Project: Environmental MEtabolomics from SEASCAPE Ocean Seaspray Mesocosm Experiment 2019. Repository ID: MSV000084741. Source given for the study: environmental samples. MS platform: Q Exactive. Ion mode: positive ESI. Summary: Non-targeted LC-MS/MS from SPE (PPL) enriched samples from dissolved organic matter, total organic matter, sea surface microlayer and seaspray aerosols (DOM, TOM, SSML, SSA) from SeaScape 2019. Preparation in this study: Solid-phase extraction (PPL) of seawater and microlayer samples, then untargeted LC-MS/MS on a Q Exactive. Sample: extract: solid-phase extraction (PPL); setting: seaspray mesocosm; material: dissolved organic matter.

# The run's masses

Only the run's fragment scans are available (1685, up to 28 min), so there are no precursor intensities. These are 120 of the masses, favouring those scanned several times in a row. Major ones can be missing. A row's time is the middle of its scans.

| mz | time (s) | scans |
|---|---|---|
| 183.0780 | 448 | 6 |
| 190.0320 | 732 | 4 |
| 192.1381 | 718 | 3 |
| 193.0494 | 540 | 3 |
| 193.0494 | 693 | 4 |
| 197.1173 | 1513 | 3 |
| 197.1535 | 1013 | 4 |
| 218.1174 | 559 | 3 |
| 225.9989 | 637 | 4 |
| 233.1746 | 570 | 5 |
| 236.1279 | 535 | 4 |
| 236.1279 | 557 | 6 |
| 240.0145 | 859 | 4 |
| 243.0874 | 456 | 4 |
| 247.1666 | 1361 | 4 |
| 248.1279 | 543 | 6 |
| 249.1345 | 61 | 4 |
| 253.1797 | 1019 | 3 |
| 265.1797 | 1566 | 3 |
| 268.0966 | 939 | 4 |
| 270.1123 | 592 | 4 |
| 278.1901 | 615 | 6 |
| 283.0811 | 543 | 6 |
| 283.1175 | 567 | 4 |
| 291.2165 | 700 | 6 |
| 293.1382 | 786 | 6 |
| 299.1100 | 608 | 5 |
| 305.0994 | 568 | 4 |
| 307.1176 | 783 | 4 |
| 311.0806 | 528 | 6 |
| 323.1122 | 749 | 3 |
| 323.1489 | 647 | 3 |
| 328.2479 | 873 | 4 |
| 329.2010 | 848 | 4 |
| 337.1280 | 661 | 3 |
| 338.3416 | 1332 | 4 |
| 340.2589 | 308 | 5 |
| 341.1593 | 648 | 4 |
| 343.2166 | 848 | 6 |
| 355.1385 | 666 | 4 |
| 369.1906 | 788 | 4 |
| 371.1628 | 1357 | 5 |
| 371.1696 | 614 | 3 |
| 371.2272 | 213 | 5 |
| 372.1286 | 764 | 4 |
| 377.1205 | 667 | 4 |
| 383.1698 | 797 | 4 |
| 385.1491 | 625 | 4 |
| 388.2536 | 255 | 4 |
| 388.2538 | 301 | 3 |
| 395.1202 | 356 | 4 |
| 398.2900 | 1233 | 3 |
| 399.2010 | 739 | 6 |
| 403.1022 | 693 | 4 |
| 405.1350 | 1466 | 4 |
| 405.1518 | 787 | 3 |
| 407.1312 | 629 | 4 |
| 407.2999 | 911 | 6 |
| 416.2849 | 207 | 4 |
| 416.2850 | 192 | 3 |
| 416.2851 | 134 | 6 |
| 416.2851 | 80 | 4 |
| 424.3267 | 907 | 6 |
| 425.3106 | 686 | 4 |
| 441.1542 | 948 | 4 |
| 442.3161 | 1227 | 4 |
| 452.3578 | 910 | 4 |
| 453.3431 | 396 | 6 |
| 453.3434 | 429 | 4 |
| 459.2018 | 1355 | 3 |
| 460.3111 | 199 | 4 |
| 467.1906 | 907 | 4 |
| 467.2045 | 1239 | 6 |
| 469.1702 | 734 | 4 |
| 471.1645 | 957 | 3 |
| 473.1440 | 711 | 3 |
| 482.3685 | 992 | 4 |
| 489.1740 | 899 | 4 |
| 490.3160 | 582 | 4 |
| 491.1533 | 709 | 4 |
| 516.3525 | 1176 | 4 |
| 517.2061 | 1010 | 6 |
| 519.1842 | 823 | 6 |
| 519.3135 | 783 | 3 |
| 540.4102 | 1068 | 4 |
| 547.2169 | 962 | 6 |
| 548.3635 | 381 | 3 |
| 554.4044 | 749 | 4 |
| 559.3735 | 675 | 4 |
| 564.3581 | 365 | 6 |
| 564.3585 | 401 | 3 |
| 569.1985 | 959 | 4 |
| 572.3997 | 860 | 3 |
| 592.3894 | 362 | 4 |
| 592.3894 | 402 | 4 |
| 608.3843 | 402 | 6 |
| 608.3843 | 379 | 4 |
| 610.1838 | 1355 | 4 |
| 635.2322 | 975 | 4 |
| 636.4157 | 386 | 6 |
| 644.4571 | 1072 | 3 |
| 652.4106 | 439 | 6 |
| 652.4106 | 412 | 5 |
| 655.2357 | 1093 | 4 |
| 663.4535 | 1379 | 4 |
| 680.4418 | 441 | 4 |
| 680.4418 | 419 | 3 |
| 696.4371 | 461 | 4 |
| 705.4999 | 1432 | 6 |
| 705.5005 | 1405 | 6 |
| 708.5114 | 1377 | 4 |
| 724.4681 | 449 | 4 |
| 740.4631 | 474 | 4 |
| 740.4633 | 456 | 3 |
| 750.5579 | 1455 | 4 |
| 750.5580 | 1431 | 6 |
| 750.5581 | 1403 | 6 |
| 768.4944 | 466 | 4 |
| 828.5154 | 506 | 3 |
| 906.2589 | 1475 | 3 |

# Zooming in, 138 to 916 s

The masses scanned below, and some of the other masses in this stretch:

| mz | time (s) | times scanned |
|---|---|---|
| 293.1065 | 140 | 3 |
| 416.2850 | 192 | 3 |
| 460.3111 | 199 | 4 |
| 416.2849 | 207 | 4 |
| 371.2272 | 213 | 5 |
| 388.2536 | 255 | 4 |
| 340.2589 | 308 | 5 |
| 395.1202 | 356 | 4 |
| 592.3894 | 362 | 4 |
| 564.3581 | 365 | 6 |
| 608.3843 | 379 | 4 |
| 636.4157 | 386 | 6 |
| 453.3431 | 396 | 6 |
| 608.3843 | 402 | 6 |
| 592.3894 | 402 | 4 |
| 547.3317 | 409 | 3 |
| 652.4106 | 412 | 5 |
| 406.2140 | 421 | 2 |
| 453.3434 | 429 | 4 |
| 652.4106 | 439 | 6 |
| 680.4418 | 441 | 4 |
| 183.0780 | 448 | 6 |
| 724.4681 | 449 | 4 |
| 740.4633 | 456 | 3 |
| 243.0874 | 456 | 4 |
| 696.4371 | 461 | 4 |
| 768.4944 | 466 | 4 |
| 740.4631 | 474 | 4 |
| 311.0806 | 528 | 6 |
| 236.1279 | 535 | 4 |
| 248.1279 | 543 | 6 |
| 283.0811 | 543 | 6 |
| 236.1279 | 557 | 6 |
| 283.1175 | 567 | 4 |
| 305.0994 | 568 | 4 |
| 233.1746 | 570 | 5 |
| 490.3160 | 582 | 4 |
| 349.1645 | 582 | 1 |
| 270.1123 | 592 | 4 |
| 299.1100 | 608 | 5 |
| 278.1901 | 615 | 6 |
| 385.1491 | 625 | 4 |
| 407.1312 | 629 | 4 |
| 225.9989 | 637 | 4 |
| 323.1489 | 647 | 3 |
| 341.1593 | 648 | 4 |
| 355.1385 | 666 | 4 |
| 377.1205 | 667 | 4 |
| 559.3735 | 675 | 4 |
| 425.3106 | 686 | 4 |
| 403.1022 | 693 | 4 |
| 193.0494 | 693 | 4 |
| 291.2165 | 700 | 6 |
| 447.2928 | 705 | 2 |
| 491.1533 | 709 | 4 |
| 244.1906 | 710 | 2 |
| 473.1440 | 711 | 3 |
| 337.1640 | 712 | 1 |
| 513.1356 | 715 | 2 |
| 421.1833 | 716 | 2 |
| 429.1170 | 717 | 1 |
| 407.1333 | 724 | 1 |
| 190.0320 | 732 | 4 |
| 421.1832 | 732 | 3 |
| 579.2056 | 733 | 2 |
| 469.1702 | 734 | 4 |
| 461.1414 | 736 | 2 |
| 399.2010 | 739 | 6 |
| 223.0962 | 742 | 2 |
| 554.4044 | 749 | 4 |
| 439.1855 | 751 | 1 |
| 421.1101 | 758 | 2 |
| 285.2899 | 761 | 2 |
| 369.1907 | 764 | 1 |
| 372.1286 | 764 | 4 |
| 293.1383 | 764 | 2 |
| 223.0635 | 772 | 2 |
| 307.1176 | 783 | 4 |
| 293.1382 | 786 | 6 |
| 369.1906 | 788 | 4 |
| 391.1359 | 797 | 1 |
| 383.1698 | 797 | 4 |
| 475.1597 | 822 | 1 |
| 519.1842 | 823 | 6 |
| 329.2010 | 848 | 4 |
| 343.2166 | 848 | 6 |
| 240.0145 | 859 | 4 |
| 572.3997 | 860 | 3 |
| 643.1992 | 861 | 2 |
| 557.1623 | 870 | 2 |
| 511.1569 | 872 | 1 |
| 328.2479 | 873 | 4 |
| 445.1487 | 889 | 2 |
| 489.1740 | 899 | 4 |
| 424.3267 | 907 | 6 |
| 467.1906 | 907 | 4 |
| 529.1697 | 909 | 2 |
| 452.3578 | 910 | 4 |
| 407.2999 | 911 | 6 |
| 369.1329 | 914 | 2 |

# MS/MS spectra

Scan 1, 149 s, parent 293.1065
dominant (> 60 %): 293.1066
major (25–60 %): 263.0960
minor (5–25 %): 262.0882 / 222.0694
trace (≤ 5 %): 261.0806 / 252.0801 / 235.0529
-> Formula C13H16N4O2S ([M+H]+), rings plus double bonds: 8. No structure assigned.
Peak assignments: 222.0694 C10H12N3OS+ loss of C3H5NO; 252.0801 C11H14N3O2S+ loss of C2H3N; 261.0806 C12H13N4OS+ loss of CH4O; 262.0882 C12H14N4OS+•; 263.0960 C12H15N4OS+ loss of CH2O; 293.1066 C13H17N4O2S+ precursor

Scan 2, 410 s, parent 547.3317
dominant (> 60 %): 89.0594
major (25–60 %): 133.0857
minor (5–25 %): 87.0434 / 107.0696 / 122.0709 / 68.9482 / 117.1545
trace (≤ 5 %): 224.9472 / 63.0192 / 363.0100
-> The ion is C24H51O13+. Another ion of the same compound would help confirm this.
Peak assignments: 87.0434 C4H7O2+; 89.0594 C4H9O2+; 107.0696 C4H11O3+; 133.0857 C6H13O3+

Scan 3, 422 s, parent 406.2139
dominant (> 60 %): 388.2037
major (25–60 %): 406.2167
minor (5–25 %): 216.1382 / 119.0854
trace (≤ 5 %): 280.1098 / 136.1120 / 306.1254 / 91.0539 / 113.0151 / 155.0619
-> Ion C23H33ClNO3+, likely [M+H]+ of C23H32ClNO3; structure open.
Candidates for C23H32ClNO3 [M+H]+, with the chance of each: 19% halichlorine, CC1C=CC(O)C=C(Cl)CCOC(=O)C2=CCC3CCCC4(CCCC14)N3C2; 81% other
Peak assignments: 119.0854 C9H11+; 216.1382 C14H18NO+ loss of C9H15ClO2; 280.1098 C15H19ClNO2+ loss of C8H14O; 388.2037 C23H31ClNO2+ loss of H2O; 406.2167 C23H33ClNO3+ precursor

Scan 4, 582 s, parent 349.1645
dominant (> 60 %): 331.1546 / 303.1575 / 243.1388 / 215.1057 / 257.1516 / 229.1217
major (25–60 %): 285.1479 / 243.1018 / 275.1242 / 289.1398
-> Ion C19H25O6+, likely [M+H]+ of C19H24O6; structure open.
Candidates for C19H24O6 [M+H]+, with the chance of each: 16% Eremantholide A, CC1=CC2OC(=O)C3(C)C2C(CC2(C)OC1=CC2=O)OC3(O)C(C)C; 84% other
Peak assignments: 215.1057 C14H15O2+ loss of C5H10O4; 229.1217 C15H17O2+ loss of C4H8O4; 243.1018 C15H15O3+ loss of C4H10O3; 285.1479 C18H21O3+ loss of CH2O2 + H2O

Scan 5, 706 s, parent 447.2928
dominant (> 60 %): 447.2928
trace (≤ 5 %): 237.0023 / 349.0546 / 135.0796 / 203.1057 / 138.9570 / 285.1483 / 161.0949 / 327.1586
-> The ion is C21H44NaO8+. Another ion of the same compound would help confirm this.

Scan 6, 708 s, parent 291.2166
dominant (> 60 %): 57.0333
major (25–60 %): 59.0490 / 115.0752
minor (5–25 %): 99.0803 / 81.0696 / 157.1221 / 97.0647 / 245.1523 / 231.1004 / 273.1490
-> Tentatively C=CCOCC(C)OCC(C)OCC(C)OCC(C)O or a related isomer (C15H30O5, [M+H]+).
Candidates for C15H30O5 [M+H]+, with the chance of each: 40% C=CCOCC(C)OCC(C)OCC(C)OCC(C)O; 18% 2-[2-[2-(2-prop-2-enoxypropoxy)propoxy]propoxy]propan-1-ol, C=CCOC(C)COC(C)COC(C)COC(C)CO; 42% other
Peak assignments: 57.0333 C3H5O+; 59.0490 C3H7O+; 81.0696 C6H9+; 97.0647 C6H9O+; 99.0803 C6H11O+ loss of C9H20O4; 115.0752 C6H11O2+ loss of C9H20O3; 157.1221 C9H17O2+ loss of C6H14O3

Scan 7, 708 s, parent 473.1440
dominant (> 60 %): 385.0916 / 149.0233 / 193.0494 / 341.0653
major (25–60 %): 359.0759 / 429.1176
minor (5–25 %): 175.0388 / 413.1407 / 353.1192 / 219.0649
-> Tentatively O=C1OCCOCCOC(=O)c2cccc(c2)C(=O)OCCOCCOC(=O)c2cccc1c2 or a related isomer (C24H24O10, [M+H]+).
Peak assignments: 149.0233 C8H5O3+; 175.0388 C10H7O3+; 193.0494 C10H9O4+; 219.0649 C12H11O4+; 341.0653 C18H13O7+ loss of C6H12O3; 359.0759 C18H15O8+ loss of C6H10O2; 385.0916 C20H17O8+ loss of C4H8O2; 429.1176 C22H21O9+ loss of C2H4O

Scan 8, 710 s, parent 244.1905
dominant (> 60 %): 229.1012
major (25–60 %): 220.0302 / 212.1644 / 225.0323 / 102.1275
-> Ion formula probably C13H26NO3+.

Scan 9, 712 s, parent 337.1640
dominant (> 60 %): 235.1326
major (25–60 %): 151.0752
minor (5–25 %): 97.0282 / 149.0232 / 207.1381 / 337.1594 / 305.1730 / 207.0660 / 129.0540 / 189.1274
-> Ion C18H25O6+, likely [M+H]+ of C18H24O6; structure open.
Peak assignments: 97.0282 C5H5O2+; 129.0540 C6H9O3+; 149.0232 C8H5O3+ loss of C10H20O3; 151.0752 C9H11O2+ loss of C9H14O4; 189.1274 C13H17O+ loss of C5H8O5; 207.1381 C13H19O2+ loss of C5H6O4; 235.1326 C14H19O3+ loss of C4H6O3

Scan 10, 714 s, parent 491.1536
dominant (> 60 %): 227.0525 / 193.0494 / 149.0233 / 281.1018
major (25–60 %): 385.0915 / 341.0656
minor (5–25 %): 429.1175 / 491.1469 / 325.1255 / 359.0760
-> The ion is C24H27O11+. Class: Carboxylic acids and derivatives. This scan alone may not settle the call.
Peak assignments: 149.0233 C8H5O3+; 193.0494 C10H9O4+; 281.1018 C14H17O6+; 341.0656 C18H13O7+ loss of C6H14O4; 359.0760 C18H15O8+ loss of C6H12O3; 385.0915 C20H17O8+ loss of C4H10O3; 429.1175 C22H21O9+ loss of C2H6O2

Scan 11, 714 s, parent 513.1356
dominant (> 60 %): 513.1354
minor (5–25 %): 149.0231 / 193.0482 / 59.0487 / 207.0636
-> Ion formula probably C24H26NaO11+. This scan alone may not settle the call.
Peak assignments: 59.0487 C3H7O+; 149.0231 C8H5O3+; 513.1354 C24H26NaO11+ precursor

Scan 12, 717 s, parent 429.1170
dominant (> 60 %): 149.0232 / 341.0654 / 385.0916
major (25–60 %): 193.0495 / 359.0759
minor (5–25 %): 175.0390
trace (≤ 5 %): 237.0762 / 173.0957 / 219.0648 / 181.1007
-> Ion C22H21O9+, likely [M+H]+ of C22H20O9; structure open. Class: Carboxylic acids and derivatives.
Candidates for C22H20O9 [M+H]+, with the chance of each: 27% O=C1OCCOCCOC(=O)c2cccc(c2)C(=O)OCCOC(=O)c2cccc1c2; 27% O=C1OCCOCCOC(=O)c2ccc(cc2)C(=O)OCCOC(=O)c2ccc1cc2; 46% other
Peak assignments: 149.0232 C8H5O3+; 175.0390 C10H7O3+; 193.0495 C10H9O4+; 341.0654 C18H13O7+ loss of C4H8O2; 359.0759 C18H15O8+ loss of C4H6O; 385.0916 C20H17O8+ loss of C2H4O

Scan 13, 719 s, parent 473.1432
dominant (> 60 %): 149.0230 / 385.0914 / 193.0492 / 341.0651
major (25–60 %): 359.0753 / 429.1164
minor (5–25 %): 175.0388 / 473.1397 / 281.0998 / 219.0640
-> Tentatively O=C1OCCOCCOC(=O)c2cccc(c2)C(=O)OCCOCCOC(=O)c2cccc1c2 or a related isomer (C24H24O10, [M+H]+). Class: Carboxylic acids and derivatives.
Peak assignments: 149.0230 C8H5O3+; 175.0388 C10H7O3+; 193.0492 C10H9O4+; 219.0640 C12H11O4+; 341.0651 C18H13O7+ loss of C6H12O3; 359.0753 C18H15O8+ loss of C6H10O2; 385.0914 C20H17O8+ loss of C4H8O2; 429.1164 C22H21O9+ loss of C2H4O; 473.1397 C24H25O10+ precursor

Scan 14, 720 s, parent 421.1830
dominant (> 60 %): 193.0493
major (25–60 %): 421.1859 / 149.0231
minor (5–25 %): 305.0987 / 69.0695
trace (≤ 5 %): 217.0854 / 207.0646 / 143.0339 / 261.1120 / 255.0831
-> By mass alone: 69.0695 C5H9+. Ranked ion formulas (unconfirmed): C20H30NaO8+, score 0.33. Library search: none.

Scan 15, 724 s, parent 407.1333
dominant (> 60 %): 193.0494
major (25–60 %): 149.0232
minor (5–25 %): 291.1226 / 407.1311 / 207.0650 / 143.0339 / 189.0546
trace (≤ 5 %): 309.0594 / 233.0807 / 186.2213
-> Ion formula probably C20H23O9+.
Peak assignments: 143.0339 C6H7O4+; 149.0232 C8H5O3+; 189.0546 C11H9O3+; 193.0494 C10H9O4+; 207.0650 C11H11O4+; 291.1226 C16H19O5+ loss of C4H4O4; 407.1311 C20H23O9+ precursor

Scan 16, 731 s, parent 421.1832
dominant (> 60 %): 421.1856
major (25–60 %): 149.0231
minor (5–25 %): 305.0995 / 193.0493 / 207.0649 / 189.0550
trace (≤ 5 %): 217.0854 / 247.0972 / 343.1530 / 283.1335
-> No confident formula. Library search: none.

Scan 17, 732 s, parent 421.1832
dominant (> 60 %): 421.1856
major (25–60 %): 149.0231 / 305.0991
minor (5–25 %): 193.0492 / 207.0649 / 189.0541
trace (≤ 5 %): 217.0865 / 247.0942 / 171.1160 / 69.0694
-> By mass alone: 171.1160 C13H15+, 69.0694 C5H9+. No confident formula. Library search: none.

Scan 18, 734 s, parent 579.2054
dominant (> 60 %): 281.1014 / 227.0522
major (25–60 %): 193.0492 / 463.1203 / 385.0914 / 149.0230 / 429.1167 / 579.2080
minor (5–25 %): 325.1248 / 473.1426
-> Ion formula probably C26H36NaO13+. This scan alone may not settle the call.
Peak assignments: 149.0230 C8H5O3+; 193.0492 C10H9O4+; 227.0522 C8H12NaO6+; 281.1014 C14H17O6+; 325.1248 C14H22NaO7+; 463.1203 C20H24NaO11+ loss of C6H12O2; 473.1426 C24H25O10+; 579.2080 C26H36NaO13+ precursor

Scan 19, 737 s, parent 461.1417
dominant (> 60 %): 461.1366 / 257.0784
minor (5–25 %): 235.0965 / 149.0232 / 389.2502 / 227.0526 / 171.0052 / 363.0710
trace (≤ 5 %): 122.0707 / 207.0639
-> By mass alone: 122.0707 C6H8N3+. No confident formula. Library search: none.

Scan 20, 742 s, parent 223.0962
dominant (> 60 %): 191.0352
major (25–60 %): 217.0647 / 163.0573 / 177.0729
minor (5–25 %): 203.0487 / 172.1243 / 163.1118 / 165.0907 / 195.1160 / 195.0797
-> The ion is C12H15O4+. This scan alone may not settle the call.

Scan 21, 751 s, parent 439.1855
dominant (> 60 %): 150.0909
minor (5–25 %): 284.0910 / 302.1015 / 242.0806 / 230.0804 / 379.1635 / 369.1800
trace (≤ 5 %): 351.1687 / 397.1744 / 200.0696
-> The ion is C24H27N2O6+.
Peak assignments: 150.0909 C9H12NO+; 230.0804 C13H12NO3+; 242.0806 C14H12NO3+ loss of C10H15NO3; 284.0910 C16H14NO4+ loss of C8H13NO2; 302.1015 C16H16NO5+ loss of C8H11NO; 351.1687 C21H23N2O3+ loss of C3H4O3; 369.1800 C21H25N2O4+ loss of C3H2O2; 379.1635 C22H23N2O4+ loss of C2H4O2; 397.1744 C22H25N2O5+ loss of C2H2O

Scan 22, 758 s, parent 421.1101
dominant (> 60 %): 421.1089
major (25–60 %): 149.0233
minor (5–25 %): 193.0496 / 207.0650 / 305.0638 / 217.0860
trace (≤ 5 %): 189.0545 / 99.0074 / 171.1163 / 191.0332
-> Ion C18H22NaO10+, likely [M+Na]+ of C18H22O10; structure open. Another ion of the same compound would help confirm this.
Peak assignments: 99.0074 C4H3O3+; 149.0233 C8H5O3+; 171.1163 C13H15+; 189.0545 C11H9O3+; 191.0332 C10H7O4+; 193.0496 C10H9O4+; 207.0650 C11H11O4+; 217.0860 C13H13O3+; 421.1089 C18H22NaO10+ precursor

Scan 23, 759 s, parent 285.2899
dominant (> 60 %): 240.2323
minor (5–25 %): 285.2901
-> Tentatively N-[3-(Dimethylamino)propyl]dodecanamide, CCCCCCCCCCCC(=O)NCCCN(C)C or a related isomer (C17H36N2O, [M+H]+).
Peak assignments: 240.2323 C15H30NO+ loss of C2H7N; 285.2901 C17H37N2O+ precursor

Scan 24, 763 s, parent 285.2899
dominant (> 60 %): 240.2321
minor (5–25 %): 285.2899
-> Ion C17H37N2O+, likely [M+H]+ of C17H36N2O; structure open. This scan alone may not settle the call.
Candidates for C17H36N2O [M+H]+, with the chance of each: 42% N-[3-(Dimethylamino)propyl]dodecanamide, CCCCCCCCCCCC(=O)NCCCN(C)C; 6% N-[2-(dimethylamino)ethyl]tridecanamide, CCCCCCCCCCCCC(=O)NCCN(C)C; 4% N-[3-(ethylamino)propyl]dodecanamide, CCCCCCCCCCCC(=O)NCCCNCC; 48% other
Peak assignments: 240.2321 C15H30NO+ loss of C2H7N; 285.2899 C17H37N2O+ precursor

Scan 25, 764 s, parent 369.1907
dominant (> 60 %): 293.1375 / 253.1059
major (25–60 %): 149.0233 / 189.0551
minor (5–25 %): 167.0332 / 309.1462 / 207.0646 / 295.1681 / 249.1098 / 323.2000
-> Ion formula probably C19H29O7+.
Peak assignments: 149.0233 C8H5O3+; 167.0332 C8H7O4+; 189.0551 C11H9O3+; 207.0646 C11H11O4+ loss of C8H18O3; 253.1059 C13H17O5+ loss of C6H12O2; 293.1375 C16H21O5+ loss of C3H8O2

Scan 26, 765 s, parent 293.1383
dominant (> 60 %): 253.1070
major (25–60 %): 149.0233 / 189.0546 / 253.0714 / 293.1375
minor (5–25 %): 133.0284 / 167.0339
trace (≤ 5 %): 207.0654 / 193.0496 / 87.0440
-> Ion formula probably C16H21O5+.
Peak assignments: 133.0284 C8H5O2+ loss of C8H16O3; 149.0233 C8H5O3+ loss of C8H16O2; 167.0339 C8H7O4+ loss of C8H14O; 189.0546 C11H9O3+ loss of C5H12O2; 193.0496 C10H9O4+ loss of C6H12O; 207.0654 C11H11O4+ loss of C5H10O; 253.1070 C13H17O5+ loss of C3H4; 293.1375 C16H21O5+ precursor

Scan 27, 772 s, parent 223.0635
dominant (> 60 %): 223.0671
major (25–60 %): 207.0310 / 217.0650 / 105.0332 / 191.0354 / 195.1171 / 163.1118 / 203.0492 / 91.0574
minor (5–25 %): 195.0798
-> No confident formula. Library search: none.

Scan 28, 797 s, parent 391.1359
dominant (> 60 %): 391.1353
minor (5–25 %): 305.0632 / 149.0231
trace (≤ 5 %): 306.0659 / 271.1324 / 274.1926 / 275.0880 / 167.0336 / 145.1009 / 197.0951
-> Ion C18H24NaO8+, likely [M+Na]+ of C18H24O8; structure open.
Peak assignments: 145.1009 C11H13+; 149.0231 C8H5O3+; 167.0336 C8H7O4+; 197.0951 C14H13O+; 271.1324 C17H19O3+; 275.0880 C13H16NaO5+ loss of C5H8O3; 305.0632 C13H14NaO7+ loss of C5H10O; 391.1353 C18H24NaO8+ precursor

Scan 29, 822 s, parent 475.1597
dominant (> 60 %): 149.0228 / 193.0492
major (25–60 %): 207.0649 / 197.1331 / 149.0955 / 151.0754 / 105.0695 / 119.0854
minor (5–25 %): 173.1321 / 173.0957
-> Ion formula probably C24H27O10+.
Peak assignments: 105.0695 C8H9+; 119.0854 C9H11+; 149.0228 C8H5O3+; 149.0955 C10H13O+; 151.0754 C9H11O2+; 173.0957 C12H13O+; 173.1321 C13H17+; 193.0492 C10H9O4+; 197.1331 C15H17+; 207.0649 C11H11O4+

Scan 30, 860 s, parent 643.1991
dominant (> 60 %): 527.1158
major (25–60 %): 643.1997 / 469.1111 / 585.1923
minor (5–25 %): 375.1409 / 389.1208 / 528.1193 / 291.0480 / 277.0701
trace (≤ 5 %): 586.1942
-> Ion C30H36NaO14+, likely [M+Na]+ of C30H36O14; structure open.
Peak assignments: 277.0701 C14H13O6+; 291.0480 C12H12NaO7+; 375.1409 C18H24NaO7+; 389.1208 C18H22NaO8+; 527.1158 C24H24NaO12+ loss of C6H12O2; 585.1923 C28H34NaO12+ loss of C2H2O2; 643.1997 C30H36NaO14+ precursor

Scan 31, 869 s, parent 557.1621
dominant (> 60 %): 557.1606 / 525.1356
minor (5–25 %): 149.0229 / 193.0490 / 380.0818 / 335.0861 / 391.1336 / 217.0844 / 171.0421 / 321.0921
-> Ion C26H30NaO12+, likely [M+Na]+ of C26H30O12; structure open.
Peak assignments: 149.0229 C8H5O3+; 171.0421 C9H8NaO2+; 193.0490 C10H9O4+; 525.1356 C25H26NaO11+ loss of CH4O; 557.1606 C26H30NaO12+ precursor

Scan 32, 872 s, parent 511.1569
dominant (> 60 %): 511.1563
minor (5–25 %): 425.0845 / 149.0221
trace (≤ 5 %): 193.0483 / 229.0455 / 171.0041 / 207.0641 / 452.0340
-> Ion C25H28NaO10+, likely [M+Na]+ of C25H28O10; structure open.
Peak assignments: 149.0221 C8H5O3+; 193.0483 C10H9O4+; 207.0641 C11H11O4+; 511.1563 C25H28NaO10+ precursor

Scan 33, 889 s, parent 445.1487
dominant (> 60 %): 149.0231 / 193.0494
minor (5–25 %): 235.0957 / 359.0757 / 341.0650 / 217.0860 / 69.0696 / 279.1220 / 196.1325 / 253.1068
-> Ion C23H25O9+, likely [M+H]+ of C23H24O9; structure open.
Peak assignments: 69.0696 C5H9+; 149.0231 C8H5O3+; 193.0494 C10H9O4+; 217.0860 C13H13O3+; 235.0957 C13H15O4+; 253.1068 C13H17O5+ loss of C10H8O4; 279.1220 C15H19O5+ loss of C8H6O4; 341.0650 C18H13O7+ loss of C5H12O2; 359.0757 C18H15O8+ loss of C5H10O

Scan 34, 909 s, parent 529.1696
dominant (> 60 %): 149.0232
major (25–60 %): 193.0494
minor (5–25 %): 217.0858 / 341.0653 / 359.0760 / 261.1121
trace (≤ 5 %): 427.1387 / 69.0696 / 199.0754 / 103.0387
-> Ion formula probably C27H29O11+.
Peak assignments: 149.0232 C8H5O3+; 193.0494 C10H9O4+; 217.0858 C13H13O3+; 261.1121 C15H17O4+; 341.0653 C18H13O7+ loss of C9H16O4; 359.0760 C18H15O8+ loss of C9H14O3; 427.1387 C23H23O8+ loss of C4H6O3

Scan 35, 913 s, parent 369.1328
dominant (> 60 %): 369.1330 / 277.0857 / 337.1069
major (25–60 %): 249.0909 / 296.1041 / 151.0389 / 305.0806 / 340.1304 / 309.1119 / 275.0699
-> The ion is C21H21O6+.
Peak assignments: 151.0389 C8H7O3+; 249.0909 C17H13O2+ loss of C4H8O4; 275.0699 C18H11O3+; 277.0857 C18H13O3+ loss of C3H8O3; 296.1041 C18H16O4+•; 305.0806 C19H13O4+; 309.1119 C19H17O4+ loss of C2H4O2; 337.1069 C20H17O5+ loss of CH4O; 340.1304 C20H20O5+•; 369.1330 C21H21O6+ precursor

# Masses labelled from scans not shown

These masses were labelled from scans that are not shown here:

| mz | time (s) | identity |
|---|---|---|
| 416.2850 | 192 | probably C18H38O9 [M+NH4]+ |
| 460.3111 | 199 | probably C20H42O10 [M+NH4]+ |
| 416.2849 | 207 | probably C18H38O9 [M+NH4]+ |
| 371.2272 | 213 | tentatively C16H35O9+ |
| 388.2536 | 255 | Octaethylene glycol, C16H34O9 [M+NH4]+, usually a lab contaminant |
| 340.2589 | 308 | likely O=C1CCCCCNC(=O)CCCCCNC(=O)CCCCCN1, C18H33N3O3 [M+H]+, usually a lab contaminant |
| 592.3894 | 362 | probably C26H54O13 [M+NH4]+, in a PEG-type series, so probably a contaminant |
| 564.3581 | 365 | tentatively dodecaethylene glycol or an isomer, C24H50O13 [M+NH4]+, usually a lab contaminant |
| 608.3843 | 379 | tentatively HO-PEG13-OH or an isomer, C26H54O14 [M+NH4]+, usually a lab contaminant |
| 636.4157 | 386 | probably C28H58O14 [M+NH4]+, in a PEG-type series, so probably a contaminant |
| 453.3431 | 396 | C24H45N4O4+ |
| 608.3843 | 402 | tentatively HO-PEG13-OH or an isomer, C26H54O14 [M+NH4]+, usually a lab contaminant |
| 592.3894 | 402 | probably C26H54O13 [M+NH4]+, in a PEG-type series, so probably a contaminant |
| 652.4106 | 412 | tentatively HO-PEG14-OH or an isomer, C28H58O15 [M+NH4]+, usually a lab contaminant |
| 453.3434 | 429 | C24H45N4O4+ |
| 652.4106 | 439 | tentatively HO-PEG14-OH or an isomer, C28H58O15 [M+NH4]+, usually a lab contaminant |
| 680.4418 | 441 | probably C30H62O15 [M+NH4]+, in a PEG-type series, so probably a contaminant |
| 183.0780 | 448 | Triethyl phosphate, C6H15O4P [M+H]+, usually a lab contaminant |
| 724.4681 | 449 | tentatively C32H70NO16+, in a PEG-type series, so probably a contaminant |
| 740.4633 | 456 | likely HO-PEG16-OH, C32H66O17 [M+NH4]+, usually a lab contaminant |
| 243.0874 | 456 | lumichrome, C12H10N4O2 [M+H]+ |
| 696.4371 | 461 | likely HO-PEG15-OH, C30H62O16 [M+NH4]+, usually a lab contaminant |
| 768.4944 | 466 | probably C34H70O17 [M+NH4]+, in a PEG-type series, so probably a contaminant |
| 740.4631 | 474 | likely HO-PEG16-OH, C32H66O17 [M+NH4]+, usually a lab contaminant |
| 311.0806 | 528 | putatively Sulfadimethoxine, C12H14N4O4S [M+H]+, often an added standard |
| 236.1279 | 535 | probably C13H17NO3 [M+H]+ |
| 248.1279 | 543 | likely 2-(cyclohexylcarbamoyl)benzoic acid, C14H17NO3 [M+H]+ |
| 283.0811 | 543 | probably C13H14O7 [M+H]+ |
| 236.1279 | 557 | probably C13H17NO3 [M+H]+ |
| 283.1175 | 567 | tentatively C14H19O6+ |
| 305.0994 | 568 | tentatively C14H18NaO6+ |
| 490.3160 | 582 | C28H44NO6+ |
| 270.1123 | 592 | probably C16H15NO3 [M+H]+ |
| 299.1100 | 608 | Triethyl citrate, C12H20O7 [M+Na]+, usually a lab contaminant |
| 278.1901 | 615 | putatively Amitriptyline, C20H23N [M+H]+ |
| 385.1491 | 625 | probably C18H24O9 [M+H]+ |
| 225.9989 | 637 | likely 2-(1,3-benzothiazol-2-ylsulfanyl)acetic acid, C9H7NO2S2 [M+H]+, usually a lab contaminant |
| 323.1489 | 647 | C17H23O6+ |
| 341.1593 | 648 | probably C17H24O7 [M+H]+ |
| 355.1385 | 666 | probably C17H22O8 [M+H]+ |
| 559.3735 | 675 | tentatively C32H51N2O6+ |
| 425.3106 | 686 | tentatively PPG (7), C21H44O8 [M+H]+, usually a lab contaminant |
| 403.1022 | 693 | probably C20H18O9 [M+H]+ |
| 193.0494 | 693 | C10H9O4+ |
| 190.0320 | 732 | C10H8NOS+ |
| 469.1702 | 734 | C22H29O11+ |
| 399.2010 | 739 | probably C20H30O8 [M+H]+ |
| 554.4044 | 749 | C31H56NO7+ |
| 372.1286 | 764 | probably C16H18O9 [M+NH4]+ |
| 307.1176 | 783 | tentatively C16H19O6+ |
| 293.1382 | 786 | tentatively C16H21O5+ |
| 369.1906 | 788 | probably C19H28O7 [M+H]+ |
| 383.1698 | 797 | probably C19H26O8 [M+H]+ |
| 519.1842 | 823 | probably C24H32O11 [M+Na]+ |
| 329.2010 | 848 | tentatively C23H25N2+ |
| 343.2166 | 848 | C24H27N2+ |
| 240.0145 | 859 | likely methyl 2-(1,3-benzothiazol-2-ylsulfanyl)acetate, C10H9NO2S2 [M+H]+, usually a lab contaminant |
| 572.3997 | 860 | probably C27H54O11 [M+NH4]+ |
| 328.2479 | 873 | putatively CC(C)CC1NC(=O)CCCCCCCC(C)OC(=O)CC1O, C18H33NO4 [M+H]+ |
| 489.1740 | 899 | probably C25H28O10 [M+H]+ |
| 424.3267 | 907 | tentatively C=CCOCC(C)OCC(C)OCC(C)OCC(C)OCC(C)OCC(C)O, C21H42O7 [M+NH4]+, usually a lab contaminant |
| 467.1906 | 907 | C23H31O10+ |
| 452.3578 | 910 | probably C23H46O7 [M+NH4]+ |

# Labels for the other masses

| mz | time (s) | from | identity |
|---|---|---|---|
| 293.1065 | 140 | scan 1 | probably C13H16N4O2S [M+H]+ |
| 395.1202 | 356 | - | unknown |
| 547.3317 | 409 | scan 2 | probably C24H51O13+ |
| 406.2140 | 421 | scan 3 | probably C23H32ClNO3 [M+H]+ |
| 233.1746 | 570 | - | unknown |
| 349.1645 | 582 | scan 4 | probably C19H24O6 [M+H]+ |
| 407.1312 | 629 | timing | probably [M+Na]+ of the molecule that gives 385.1491 (C18H24O9) |
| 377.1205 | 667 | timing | probably [M+Na]+ of the molecule that gives 355.1385 (C17H22O8) |
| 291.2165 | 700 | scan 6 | tentatively C=CCOCC(C)OCC(C)OCC(C)OCC(C)O or an isomer, C15H30O5 [M+H]+, usually a lab contaminant |
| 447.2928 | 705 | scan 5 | probably C21H44NaO8+ |
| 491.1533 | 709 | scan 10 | probably C24H27O11+ |
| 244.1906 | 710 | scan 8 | tentatively C13H26NO3+ |
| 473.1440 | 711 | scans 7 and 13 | tentatively O=C1OCCOCCOC(=O)c2cccc(c2)C(=O)OCCOCCOC(=O)c2cccc1c2 or an isomer, C24H24O10 [M+H]+, usually a lab contaminant |
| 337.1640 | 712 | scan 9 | probably C18H24O6 [M+H]+ |
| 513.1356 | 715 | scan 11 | tentatively C24H26NaO11+ |
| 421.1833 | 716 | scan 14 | unknown |
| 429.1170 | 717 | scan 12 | probably C22H20O9 [M+H]+ |
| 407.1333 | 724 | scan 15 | tentatively C20H23O9+ |
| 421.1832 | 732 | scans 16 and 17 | unknown |
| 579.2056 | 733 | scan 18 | tentatively C26H36NaO13+ |
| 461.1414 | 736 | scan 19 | unknown |
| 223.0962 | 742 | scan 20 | probably C12H15O4+ |
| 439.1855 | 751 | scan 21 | C24H27N2O6+ |
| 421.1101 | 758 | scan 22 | probably C18H22O10 [M+Na]+ |
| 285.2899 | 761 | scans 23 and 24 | tentatively N-[3-(Dimethylamino)propyl]dodecanamide or an isomer, C17H36N2O [M+H]+, usually a lab contaminant |
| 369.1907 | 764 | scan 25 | tentatively C19H29O7+ |
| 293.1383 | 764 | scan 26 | tentatively C16H21O5+ |
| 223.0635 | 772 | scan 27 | unknown |
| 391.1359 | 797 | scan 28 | probably C18H24O8 [M+Na]+ |
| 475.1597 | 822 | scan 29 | tentatively C24H27O10+ |
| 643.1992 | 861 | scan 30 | probably C30H36O14 [M+Na]+ |
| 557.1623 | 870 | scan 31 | probably C26H30O12 [M+Na]+ |
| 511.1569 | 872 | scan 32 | probably C25H28O10 [M+Na]+ |
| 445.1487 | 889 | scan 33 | probably C23H24O9 [M+H]+ |
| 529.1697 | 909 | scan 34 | tentatively C27H29O11+ |
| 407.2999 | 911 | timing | probably [M+H]+ of the molecule that gives 424.3267 (tentatively C=CCOCC(C)OCC(C)OCC(C)OCC(C)OCC(C)OCC(C)O), usually a lab contaminant |
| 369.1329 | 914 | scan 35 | C21H21O6+ |

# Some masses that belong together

- At 625 s, 2 masses probably come from one molecule, C18H24O9: 385.1491 [M+H]+ and 407.1312 [M+Na]+.
- At 666 s, 2 masses probably come from one molecule, C17H22O8: 355.1385 [M+H]+ and 377.1205 [M+Na]+.
- At 907 s, 2 masses probably come from one molecule, tentatively C=CCOCC(C)OCC(C)OCC(C)OCC(C)OCC(C)OCC(C)O (C21H42O7), usually a lab contaminant: 424.3267 [M+NH4]+ and 407.2999 [M+H]+.